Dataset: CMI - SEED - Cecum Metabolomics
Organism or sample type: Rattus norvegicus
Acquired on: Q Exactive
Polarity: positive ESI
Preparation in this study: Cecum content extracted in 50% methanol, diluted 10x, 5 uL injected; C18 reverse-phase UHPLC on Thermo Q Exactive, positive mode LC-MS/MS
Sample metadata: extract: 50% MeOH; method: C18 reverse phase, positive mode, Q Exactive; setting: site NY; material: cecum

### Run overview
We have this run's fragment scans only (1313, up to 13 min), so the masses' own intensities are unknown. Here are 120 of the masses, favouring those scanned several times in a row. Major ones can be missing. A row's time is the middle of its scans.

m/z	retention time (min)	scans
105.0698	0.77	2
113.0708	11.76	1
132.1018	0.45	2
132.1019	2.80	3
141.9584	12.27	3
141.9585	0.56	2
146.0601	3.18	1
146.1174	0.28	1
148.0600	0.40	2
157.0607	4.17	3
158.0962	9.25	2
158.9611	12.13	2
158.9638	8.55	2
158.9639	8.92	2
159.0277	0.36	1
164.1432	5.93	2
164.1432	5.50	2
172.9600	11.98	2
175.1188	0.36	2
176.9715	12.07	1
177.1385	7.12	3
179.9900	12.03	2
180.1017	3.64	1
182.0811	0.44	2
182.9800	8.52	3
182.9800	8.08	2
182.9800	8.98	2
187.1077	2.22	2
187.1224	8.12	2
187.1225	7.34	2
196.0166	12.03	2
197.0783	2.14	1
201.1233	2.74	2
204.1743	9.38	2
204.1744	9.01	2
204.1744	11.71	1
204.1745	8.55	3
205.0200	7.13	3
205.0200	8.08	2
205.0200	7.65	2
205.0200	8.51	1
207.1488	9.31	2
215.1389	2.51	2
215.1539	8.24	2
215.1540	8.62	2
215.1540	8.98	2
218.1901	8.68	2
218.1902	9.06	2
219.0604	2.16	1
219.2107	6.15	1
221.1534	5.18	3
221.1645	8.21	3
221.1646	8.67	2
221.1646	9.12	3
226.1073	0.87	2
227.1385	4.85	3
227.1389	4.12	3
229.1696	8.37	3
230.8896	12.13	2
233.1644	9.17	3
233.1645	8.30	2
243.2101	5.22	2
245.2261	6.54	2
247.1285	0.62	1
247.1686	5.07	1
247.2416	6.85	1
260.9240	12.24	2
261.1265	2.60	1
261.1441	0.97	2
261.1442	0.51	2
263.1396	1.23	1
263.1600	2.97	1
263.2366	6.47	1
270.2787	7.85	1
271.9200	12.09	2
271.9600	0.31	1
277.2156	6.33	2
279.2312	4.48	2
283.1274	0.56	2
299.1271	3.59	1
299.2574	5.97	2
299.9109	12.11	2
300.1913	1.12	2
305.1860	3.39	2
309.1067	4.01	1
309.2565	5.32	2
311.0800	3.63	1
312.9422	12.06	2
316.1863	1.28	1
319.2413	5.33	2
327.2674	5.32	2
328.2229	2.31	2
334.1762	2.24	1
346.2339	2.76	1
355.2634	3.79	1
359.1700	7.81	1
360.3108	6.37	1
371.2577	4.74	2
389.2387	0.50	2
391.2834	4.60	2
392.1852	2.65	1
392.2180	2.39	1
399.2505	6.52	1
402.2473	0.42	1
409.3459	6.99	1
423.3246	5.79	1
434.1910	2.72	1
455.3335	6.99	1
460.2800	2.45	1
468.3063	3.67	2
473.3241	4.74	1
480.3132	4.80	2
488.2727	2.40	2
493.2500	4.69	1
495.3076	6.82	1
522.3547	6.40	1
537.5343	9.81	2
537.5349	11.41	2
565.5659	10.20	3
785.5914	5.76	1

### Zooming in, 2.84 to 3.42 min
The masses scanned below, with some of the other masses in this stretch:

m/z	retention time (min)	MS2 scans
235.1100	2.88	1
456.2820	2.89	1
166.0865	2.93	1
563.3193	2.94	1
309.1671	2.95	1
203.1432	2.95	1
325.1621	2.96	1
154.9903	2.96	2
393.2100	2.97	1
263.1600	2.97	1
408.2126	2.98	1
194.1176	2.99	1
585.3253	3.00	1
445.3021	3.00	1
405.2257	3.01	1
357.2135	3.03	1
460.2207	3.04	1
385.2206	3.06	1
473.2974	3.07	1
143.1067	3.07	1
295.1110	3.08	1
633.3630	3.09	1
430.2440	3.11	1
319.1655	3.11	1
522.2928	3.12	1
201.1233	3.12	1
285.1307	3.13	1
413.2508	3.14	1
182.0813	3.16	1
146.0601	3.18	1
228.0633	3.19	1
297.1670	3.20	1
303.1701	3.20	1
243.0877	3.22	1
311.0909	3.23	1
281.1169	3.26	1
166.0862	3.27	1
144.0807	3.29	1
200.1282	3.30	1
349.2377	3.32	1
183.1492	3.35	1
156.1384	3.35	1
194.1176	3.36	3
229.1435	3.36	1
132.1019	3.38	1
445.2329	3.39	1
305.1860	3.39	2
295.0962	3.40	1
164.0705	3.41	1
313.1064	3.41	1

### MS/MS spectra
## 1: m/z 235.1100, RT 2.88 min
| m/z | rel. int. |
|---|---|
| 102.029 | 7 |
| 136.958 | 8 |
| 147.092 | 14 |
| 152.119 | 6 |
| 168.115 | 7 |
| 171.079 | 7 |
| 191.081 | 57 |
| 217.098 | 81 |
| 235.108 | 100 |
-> Likely formula C12H14N2O3 ([M+H]+, ion C12H15N2O3+). Estimated probability 0.84.
Fragment ions: 147.092 = C9H11N2+ loss of C3H4O3; 191.081 = C10H11N2O2+ loss of C2H4O; 217.098 = C12H13N2O2+ loss of H2O; 235.108 = C12H15N2O3+ precursor

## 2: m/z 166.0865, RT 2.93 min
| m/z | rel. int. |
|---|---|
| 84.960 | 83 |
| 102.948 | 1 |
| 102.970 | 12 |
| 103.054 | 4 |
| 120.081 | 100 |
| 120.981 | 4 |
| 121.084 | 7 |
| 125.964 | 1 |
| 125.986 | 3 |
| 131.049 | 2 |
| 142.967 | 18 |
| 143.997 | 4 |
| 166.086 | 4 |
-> Likely Phenylalanine, NC(Cc1ccccc1)C(=O)O (C9H11NO2, [M+H]+). Some main peaks are unassigned, so the spectrum may be mixed.

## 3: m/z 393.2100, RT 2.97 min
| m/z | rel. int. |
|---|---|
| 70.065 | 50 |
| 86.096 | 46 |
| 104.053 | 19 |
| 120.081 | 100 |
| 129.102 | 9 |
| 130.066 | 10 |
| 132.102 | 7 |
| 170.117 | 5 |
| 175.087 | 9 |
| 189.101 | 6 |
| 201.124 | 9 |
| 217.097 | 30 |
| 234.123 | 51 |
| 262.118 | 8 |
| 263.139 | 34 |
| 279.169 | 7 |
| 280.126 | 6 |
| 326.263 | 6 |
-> Tentatively Asn-Phe-Leu, CC(C)CC(NC(=O)C(Cc1ccccc1)NC(=O)C(N)CC(N)=O)C(=O)O or a related isomer (C19H28N4O5, [M+H]+). Estimated probability 0.52. Class: Polypeptides.
Fragment ions: 70.065 = C4H8N+; 86.096 = C5H12N+; 120.081 = C8H10N+; 129.102 = C6H13N2O+; 130.066 = C9H8N+; 132.102 = C6H14NO2+; 170.117 = C9H16NO2+; 175.087 = C10H11N2O+; 189.101 = C11H13N2O+; 201.124 = C9H17N2O3+ loss of C10H12N2O2; 217.097 = C12H13N2O2+ loss of C7H16N2O3; 234.123 = C12H16N3O2+ loss of C7H13NO3; 262.118 = C13H16N3O3+ loss of C6H13NO2; 263.139 = C14H19N2O3+ loss of C5H10N2O2; 279.169 = C15H23N2O3+ loss of C4H6N2O2
Possible structures for C19H28N4O5 [M+H]+ (probability): Asn-Phe-Leu, CC(C)CC(NC(=O)C(Cc1ccccc1)NC(=O)C(N)CC(N)=O)C(=O)O (0.32); Asn-Phe-Ile, CCC(C)C(NC(=O)C(Cc1ccccc1)NC(=O)C(N)CC(N)=O)C(=O)O (0.09); none of these (0.59)

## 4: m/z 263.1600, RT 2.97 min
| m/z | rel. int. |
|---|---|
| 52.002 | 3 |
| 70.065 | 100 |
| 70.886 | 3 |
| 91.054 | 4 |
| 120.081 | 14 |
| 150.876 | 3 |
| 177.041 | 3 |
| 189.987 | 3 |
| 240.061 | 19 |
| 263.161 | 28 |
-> Formula candidates: C11H23N2O5+ 0.53. Under C11H23N2O5+: assigned product ions: 120.081 C8H10N+, 70.065 C4H8N+.

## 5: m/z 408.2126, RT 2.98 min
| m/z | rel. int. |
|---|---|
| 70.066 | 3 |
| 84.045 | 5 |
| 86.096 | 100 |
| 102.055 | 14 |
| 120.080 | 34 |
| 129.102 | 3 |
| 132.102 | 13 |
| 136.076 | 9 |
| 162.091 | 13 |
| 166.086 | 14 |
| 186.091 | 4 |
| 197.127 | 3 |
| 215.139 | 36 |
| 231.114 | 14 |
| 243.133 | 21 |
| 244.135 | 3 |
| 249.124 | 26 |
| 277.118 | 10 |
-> Likely formula C20H29N3O6 ([M+H]+, ion C20H30N3O6+). Estimated probability 0.99.
Fragment ions: 84.045 = C4H6NO+; 86.096 = C5H12N+; 102.055 = C4H8NO2+; 120.080 = C8H10N+; 132.102 = C6H14NO2+; 136.076 = C8H10NO+; 162.091 = C10H12NO+; 166.086 = C9H12NO2+; 215.139 = C10H19N2O3+ loss of C10H11NO3; 231.114 = C13H15N2O2+ loss of C7H15NO4; 243.133 = C11H19N2O4+ loss of C9H11NO2; 249.124 = C13H17N2O3+ loss of C7H13NO3; 277.118 = C14H17N2O4+ loss of C6H13NO2
Possible structures for C20H29N3O6 [M+H]+ (probability): Glu-Phe-Ile, CCC(C)C(NC(=O)C(Cc1ccccc1)NC(=O)C(N)CCC(=O)O)C(=O)O (0.10); Glu-Ile-Phe, CCC(C)C(NC(=O)C(N)CCC(=O)O)C(=O)NC(Cc1ccccc1)C(=O)O (0.07); none of these (0.83)

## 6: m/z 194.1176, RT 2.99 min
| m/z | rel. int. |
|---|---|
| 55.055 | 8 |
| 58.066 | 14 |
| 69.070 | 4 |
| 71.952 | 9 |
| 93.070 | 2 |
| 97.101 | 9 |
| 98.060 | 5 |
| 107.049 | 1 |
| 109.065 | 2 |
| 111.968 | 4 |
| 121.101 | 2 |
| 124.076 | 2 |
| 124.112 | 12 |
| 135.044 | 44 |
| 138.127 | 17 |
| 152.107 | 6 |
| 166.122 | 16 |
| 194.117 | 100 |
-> Likely formula C11H15NO2 ([M+H]+, ion C11H16NO2+). Estimated probability 0.82.
Fragment ions: 55.055 = C4H7+ loss of C7H9NO2; 58.066 = C3H8N+ loss of C8H8O2; 69.070 = C5H9+ loss of C6H7NO2; 97.101 = C7H13+ loss of C4H3NO2; 98.060 = C5H8NO+ loss of C6H8O; 121.101 = C9H13+ loss of C2H3NO2; 124.076 = C7H10NO+ loss of C4H6O; 124.112 = C8H14N+ loss of C3H2O2; 135.044 = C8H7O2+ loss of C3H9N; 138.127 = C9H16N+ loss of C2O2; 152.107 = C9H14NO+ loss of C2H2O; 166.122 = C10H16NO+ loss of CO; 194.117 = C11H16NO2+ precursor

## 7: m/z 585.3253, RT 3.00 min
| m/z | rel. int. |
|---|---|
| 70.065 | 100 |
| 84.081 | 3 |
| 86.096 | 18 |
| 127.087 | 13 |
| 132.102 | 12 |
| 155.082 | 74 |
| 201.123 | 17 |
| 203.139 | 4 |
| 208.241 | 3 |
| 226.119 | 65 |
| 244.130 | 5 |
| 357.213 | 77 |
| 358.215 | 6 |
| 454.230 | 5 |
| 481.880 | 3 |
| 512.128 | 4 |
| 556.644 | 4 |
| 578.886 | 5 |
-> Likely formula C26H44N6O9 ([M+H]+, ion C26H45N6O9+). Estimated probability 0.89. Class: Polypeptides.
Fragment ions: 70.065 = C4H8N+; 86.096 = C5H12N+; 127.087 = C6H11N2O+; 132.102 = C6H14NO2+; 155.082 = C7H11N2O2+; 201.123 = C9H17N2O3+; 203.139 = C9H19N2O3+; 226.119 = C10H16N3O3+; 454.230 = C20H32N5O7+ loss of C6H13NO2

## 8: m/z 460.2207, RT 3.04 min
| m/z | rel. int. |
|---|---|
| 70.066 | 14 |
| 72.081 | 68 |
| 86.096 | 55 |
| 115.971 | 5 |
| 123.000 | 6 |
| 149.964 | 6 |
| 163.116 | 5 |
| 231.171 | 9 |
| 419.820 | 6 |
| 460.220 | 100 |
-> Tentatively Dicoumaroyl Spermidine, O=C(C=Cc1ccc(O)cc1)NCCCCNCCCNC(=O)C=Cc1ccc(O)cc1 or a related isomer (C25H31N3O4, [M+Na]+). This ion alone may not settle the call. Estimated probability 0.59.
Fragment ions: 70.066 = C4H8N+; 72.081 = C4H10N+; 86.096 = C5H12N+; 460.220 = C25H31N3NaO4+ precursor

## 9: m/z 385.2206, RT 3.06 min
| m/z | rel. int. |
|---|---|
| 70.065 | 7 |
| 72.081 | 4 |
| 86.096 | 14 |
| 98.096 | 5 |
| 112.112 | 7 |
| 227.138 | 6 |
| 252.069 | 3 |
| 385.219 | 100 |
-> Low-mass fragments fit 112.112 C7H14N+, 98.096 C6H12N+, 86.096 C5H12N+, 72.081 C4H10N+, 70.065 C4H8N+. Possible markers: 86.096 (leucine or isoleucine immonium), 70.065 (proline immonium).

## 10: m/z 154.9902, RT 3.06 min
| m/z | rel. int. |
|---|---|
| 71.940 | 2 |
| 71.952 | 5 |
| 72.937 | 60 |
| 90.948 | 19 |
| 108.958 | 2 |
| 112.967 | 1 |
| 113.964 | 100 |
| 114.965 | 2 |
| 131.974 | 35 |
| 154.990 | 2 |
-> Reads as inorganic or metal-containing ion. Estimated probability 0.80.

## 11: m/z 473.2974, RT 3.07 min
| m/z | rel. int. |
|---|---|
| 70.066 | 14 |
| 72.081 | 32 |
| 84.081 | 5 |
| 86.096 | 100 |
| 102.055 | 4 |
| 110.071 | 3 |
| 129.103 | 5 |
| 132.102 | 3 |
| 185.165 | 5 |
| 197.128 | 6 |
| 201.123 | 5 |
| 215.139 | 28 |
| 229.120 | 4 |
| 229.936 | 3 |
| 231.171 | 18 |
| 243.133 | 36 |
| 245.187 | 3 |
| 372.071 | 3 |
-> Likely formula C22H40N4O7 ([M+H]+, ion C22H41N4O7+). Estimated probability 0.71.
Fragment ions: 70.066 = C4H8N+; 72.081 = C4H10N+; 84.081 = C5H10N+; 86.096 = C5H12N+; 129.103 = C6H13N2O+; 185.165 = C10H21N2O+; 197.128 = C10H17N2O2+; 201.123 = C9H17N2O3+; 215.139 = C10H19N2O3+; 231.171 = C11H23N2O3+; 243.133 = C11H19N2O4+

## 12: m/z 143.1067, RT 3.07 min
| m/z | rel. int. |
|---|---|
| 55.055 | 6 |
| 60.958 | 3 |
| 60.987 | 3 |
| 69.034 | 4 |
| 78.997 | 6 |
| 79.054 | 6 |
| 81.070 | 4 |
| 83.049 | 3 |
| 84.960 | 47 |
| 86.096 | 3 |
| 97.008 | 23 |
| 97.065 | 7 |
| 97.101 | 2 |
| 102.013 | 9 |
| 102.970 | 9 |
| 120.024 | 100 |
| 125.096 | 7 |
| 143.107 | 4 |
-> Best ion formula, uncertain: C8H15O2+. Some main peaks are unassigned, so the spectrum may be mixed.

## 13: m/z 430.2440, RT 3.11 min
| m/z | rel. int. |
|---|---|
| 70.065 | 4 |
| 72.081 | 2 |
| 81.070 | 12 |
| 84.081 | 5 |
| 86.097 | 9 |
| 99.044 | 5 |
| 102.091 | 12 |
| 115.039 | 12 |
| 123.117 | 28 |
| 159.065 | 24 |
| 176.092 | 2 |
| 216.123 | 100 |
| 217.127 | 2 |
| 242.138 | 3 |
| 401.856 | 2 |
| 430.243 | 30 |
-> Likely COC(=O)CCC(=O)OCCN1C(C)(C)CC(OC(=O)CCC(=O)OC)CC1(C)C (C21H35NO8, [M+H]+). Estimated probability 0.77. Class: Carboxylic acids and derivatives.
Fragment ions: 70.065 = C4H8N+; 81.070 = C6H9+; 84.081 = C5H10N+ tetrahydropyridinium (piperidine type); 86.097 = C5H12N+; 99.044 = C5H7O2+; 102.091 = C5H12NO+; 115.039 = C5H7O3+ (*C(=O)CCC(=O)OC); 123.117 = C9H15+; 159.065 = C7H11O4+ (*CCOC(=O)CCC(=O)OC); 216.123 = C10H18NO4+; 430.243 = C21H36NO8+ precursor
Possible structures for C21H35NO8 [M+H]+ (probability): COC(=O)CCC(=O)OCCN1C(C)(C)CC(OC(=O)CCC(=O)OC)CC1(C)C (0.77); none of these (0.23)

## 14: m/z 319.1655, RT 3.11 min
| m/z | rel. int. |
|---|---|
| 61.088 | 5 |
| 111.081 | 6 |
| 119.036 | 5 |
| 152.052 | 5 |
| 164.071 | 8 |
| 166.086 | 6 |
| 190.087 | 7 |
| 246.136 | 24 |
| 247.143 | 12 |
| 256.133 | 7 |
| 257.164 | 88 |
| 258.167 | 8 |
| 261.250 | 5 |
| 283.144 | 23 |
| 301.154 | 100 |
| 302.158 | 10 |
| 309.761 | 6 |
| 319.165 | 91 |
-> Likely formula C17H22N2O4 ([M+H]+, ion C17H23N2O4+). Estimated probability 0.85.
Fragment ions: 111.081 = C7H11O+; 164.071 = C9H10NO2+ loss of C8H13NO2; 166.086 = C9H12NO2+ loss of C8H11NO2; 190.087 = C11H12NO2+ loss of C6H11NO2; 246.136 = C14H18N2O2+•; 247.143 = C14H19N2O2+ loss of C3H4O2; 256.133 = C16H18NO2+ loss of CH5NO2; 257.164 = C16H21N2O+ loss of CH2O3; 283.144 = C17H19N2O2+ loss of 2 H2O; 301.154 = C17H21N2O3+ loss of H2O; 319.165 = C17H23N2O4+ precursor

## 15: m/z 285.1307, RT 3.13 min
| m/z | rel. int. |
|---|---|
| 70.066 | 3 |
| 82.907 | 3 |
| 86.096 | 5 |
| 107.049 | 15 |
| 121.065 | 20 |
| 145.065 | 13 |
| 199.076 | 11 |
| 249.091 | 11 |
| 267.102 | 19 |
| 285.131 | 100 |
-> Likely calcium adduct ion: CaC12H25N2OS+. Estimated probability 0.51.

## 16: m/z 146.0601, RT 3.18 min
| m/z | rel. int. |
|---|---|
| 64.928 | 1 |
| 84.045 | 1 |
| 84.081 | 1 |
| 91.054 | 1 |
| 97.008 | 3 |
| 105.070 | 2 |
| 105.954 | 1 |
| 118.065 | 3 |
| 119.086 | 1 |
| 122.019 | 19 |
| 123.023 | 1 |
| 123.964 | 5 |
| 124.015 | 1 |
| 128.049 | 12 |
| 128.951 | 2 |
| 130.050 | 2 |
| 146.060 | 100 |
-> Composition C9H8NO+; not identified further.

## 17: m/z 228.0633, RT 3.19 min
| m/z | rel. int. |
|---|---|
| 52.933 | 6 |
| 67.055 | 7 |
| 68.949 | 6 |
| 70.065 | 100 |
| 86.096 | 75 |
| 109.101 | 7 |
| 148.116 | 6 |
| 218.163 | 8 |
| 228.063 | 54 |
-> Likely formula C11H11NO3 ([M+Na]+, ion C11H11NNaO3+). This ion alone may not settle the call. Estimated probability 0.78.
Fragment ions: 67.055 = C5H7+ loss of C6H4NNaO3; 70.065 = C4H8N+ loss of C7H3NaO3; 228.063 = C11H11NNaO3+ precursor

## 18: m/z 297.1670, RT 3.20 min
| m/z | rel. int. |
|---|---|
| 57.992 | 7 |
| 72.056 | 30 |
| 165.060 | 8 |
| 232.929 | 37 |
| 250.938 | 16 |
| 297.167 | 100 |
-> Reads as inorganic or metal-containing ion. A better scan would help confirm this. Estimated probability 0.78.

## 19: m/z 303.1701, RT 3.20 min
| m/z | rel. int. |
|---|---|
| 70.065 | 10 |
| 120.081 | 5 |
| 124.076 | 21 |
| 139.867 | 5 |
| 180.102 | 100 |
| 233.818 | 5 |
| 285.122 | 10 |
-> Best ion formula, uncertain: C17H23N2O3+. Estimated probability 0.53.
Fragment ions: 70.065 = C4H8N+; 120.081 = C8H10N+ loss of C9H13NO3; 124.076 = C7H10NO+ loss of C10H13NO2; 180.102 = C10H14NO2+ loss of C7H9NO

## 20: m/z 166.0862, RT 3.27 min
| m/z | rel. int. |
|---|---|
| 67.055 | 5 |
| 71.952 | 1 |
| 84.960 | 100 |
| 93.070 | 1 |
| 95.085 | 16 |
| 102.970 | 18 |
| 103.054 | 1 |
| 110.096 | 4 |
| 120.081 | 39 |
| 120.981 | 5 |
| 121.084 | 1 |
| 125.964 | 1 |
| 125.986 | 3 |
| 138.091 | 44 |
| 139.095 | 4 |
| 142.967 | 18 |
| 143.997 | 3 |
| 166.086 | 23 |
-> Composition C9H12NO2+; not identified further. Some main peaks are unassigned, so the spectrum may be mixed.

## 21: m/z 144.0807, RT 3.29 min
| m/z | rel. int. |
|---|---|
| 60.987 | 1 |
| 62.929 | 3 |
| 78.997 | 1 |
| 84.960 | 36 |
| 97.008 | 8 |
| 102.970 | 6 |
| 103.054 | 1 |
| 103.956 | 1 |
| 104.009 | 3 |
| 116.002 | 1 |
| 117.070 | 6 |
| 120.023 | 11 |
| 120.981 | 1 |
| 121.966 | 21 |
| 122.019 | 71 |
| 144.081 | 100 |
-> Composition C10H10N+; not identified further. Possibly formed in the source. Some main peaks are unassigned, so the spectrum may be mixed.

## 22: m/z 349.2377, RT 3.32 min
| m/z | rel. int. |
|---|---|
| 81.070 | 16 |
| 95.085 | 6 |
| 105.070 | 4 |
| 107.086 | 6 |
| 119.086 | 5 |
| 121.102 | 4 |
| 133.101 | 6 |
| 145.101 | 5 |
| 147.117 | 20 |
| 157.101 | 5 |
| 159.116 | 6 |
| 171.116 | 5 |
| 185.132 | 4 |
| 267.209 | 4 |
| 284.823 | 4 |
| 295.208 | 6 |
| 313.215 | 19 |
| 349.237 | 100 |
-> Tentatively Alfadolone, CC12CC(=O)C3C(CCC4CC(O)CCC43C)C1CCC2C(=O)CO or a related isomer (C21H32O4, [M+H]+). Estimated probability 0.62.
Fragment ions: 81.070 = C6H9+; 95.085 = C7H11+; 105.070 = C8H9+; 107.086 = C8H11+; 119.086 = C9H11+; 121.102 = C9H13+; 133.101 = C10H13+; 145.101 = C11H13+; 147.117 = C11H15+; 157.101 = C12H13+ loss of C9H20O4; 159.116 = C12H15+ loss of C9H18O4; 171.116 = C13H15+ loss of C8H18O4; 185.132 = C14H17+ loss of C7H16O4; 267.209 = C20H27+; 313.215 = C21H29O2+ loss of 2 H2O; 349.237 = C21H33O4+ precursor
Possible structures for C21H32O4 [M+H]+ (probability): Alfadolone, CC12CC(=O)C3C(CCC4CC(O)CCC43C)C1CCC2C(=O)CO (0.42); CC(=O)C1(O)CCC2C3CCC4CC(O)CCC4(C)C3C(=O)CC21C (0.20); CC(=O)C1CCC2C3CCC4CC(O)C(O)CC4(C)C3C(=O)CC12C (0.07); none of these (0.31)

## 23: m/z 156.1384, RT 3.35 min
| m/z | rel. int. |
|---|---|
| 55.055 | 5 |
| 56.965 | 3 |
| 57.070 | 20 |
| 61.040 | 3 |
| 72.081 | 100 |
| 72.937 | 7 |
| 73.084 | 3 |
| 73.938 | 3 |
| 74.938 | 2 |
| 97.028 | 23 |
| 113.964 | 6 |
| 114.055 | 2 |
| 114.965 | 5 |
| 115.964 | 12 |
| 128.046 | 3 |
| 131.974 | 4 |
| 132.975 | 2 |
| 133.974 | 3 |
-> Likely formula C9H17NO ([M+H]+, ion C9H18NO+). Estimated probability 0.78.
Fragment ions: 55.055 = C4H7+ loss of C5H11NO; 57.070 = C4H9+ loss of C5H9NO; 72.081 = C4H10N+ loss of C5H8O

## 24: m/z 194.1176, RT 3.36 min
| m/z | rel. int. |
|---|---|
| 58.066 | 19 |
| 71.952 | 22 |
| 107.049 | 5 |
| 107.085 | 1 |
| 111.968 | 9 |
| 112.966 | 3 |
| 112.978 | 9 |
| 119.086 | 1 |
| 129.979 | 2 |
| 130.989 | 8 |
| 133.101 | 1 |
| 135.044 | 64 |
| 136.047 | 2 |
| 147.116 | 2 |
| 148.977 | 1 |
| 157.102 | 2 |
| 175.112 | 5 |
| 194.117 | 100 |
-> Likely formula C11H16NO2 ([M]+, ion C11H16NO2+). Estimated probability 0.81.
Fragment ions: 58.066 = C3H8N+ loss of C8H8O2; 107.049 = C7H7O+ loss of C4H9NO; 135.044 = C8H7O2+ loss of C3H9N; 194.117 = C11H16NO2+ precursor
Possible structures for C11H16NO2 [M]+ (probability): (4-carboxyphenyl)methyl-trimethylazanium, C[N+](C)(C)Cc1ccc(C(=O)O)cc1 (0.48); (3-carboxyphenyl)methyl-trimethylazanium, C[N+](C)(C)Cc1cccc(C(=O)O)c1 (0.03); none of these (0.49)

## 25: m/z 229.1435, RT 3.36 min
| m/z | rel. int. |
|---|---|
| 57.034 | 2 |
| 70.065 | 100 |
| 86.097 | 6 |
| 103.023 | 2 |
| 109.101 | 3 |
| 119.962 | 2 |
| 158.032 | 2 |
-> Formula candidates: C13H17N4+ 0.14. Low-mass fragments fit 86.097 C5H12N+, 70.065 C4H8N+. Possible markers: 70.065 (proline immonium).

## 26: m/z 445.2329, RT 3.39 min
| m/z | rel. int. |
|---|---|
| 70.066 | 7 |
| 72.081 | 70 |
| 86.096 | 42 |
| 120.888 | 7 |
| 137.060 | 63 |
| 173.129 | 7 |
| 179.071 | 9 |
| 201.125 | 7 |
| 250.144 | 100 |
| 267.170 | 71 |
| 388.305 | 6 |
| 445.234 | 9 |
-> Tentatively JBIR-94, COc1cc(CCC(=O)NCCCCNC(=O)CCc2ccc(O)c(OC)c2)ccc1O (C24H32N2O6, [M+H]+). Estimated probability 0.68. Class: Phenols.
Fragment ions: 70.066 = C4H8N+; 72.081 = C4H10N+; 86.096 = C5H12N+; 137.060 = C8H9O2+; 173.129 = C8H17N2O2+; 179.071 = C10H11O3+; 250.144 = C14H20NO3+ loss of C10H13NO3; 267.170 = C14H23N2O3+ loss of C10H10O3; 445.234 = C24H33N2O6+ precursor
Possible structures for C24H32N2O6 [M+H]+ (probability): JBIR-94, COc1cc(CCC(=O)NCCCCNC(=O)CCc2ccc(O)c(OC)c2)ccc1O (0.68); none of these (0.32)

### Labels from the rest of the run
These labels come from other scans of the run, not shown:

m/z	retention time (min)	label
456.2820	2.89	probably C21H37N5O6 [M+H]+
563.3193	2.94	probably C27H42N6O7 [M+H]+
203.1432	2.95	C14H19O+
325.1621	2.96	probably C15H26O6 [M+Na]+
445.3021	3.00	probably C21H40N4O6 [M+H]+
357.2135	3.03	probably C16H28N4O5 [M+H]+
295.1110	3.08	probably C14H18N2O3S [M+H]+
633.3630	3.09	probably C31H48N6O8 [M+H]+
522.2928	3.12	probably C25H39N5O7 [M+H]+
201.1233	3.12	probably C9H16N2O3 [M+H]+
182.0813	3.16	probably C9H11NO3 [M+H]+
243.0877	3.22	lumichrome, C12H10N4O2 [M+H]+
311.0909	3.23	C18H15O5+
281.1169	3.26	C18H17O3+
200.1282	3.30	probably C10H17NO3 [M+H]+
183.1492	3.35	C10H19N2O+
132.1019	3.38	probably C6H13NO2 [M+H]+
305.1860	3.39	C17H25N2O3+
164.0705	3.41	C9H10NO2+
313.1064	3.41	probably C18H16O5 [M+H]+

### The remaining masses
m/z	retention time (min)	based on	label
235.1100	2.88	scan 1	probably C12H14N2O3 [M+H]+
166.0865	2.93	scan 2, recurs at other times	likely Phenylalanine, C9H11NO2 [M+H]+ (the spectrum may be mixed) (perhaps background, or a peak's tail)
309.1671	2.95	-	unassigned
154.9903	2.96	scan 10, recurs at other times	probably an inorganic or metal-containing ion (perhaps background, or a peak's tail)
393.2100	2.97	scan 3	tentatively Asn-Phe-Leu or an isomer, C19H28N4O5 [M+H]+
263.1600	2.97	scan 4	unassigned
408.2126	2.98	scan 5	probably C20H29N3O6 [M+H]+
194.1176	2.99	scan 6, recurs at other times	probably C11H15NO2 [M+H]+ (perhaps background, or a peak's tail)
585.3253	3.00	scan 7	probably C26H44N6O9 [M+H]+
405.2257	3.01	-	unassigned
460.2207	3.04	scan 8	tentatively Dicoumaroyl Spermidine or an isomer, C25H31N3O4 [M+Na]+
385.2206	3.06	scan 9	unassigned
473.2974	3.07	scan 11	probably C22H40N4O7 [M+H]+
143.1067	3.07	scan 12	tentatively C8H15O2+ (the spectrum may be mixed)
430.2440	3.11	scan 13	likely COC(=O)CCC(=O)OCCN1C(C)(C)CC(OC(=O)CCC(=O)OC)CC1(C)C, C21H35NO8 [M+H]+, usually a lab contaminant
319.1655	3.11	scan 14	probably C17H22N2O4 [M+H]+
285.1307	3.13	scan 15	probably a calcium adduct ion
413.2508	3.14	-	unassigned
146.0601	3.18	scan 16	probably C9H8NO+
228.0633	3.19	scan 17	probably C11H11NO3 [M+Na]+
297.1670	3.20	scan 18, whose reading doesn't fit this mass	unassigned
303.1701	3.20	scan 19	tentatively C17H23N2O3+
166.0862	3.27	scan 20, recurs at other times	probably C9H12NO2+ (the spectrum may be mixed) (perhaps background, or a peak's tail)
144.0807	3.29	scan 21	probably C10H10N+ (the spectrum may be mixed)
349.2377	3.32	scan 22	tentatively Alfadolone or an isomer, C21H32O4 [M+H]+
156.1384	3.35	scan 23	probably C9H17NO [M+H]+
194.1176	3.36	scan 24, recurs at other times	probably C11H16NO2 [M]+ (perhaps background, or a peak's tail)
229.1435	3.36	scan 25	unassigned
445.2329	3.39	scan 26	tentatively JBIR-94, C24H32N2O6 [M+H]+
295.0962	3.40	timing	probably [M+H-H2O]+ of the molecule that gives 313.1064 (C18H16O5)

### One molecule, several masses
- At 3.41 min, 2 masses probably come from one molecule, C18H16O5: 313.1064 [M+H]+ and 295.0962 [M+H-H2O]+.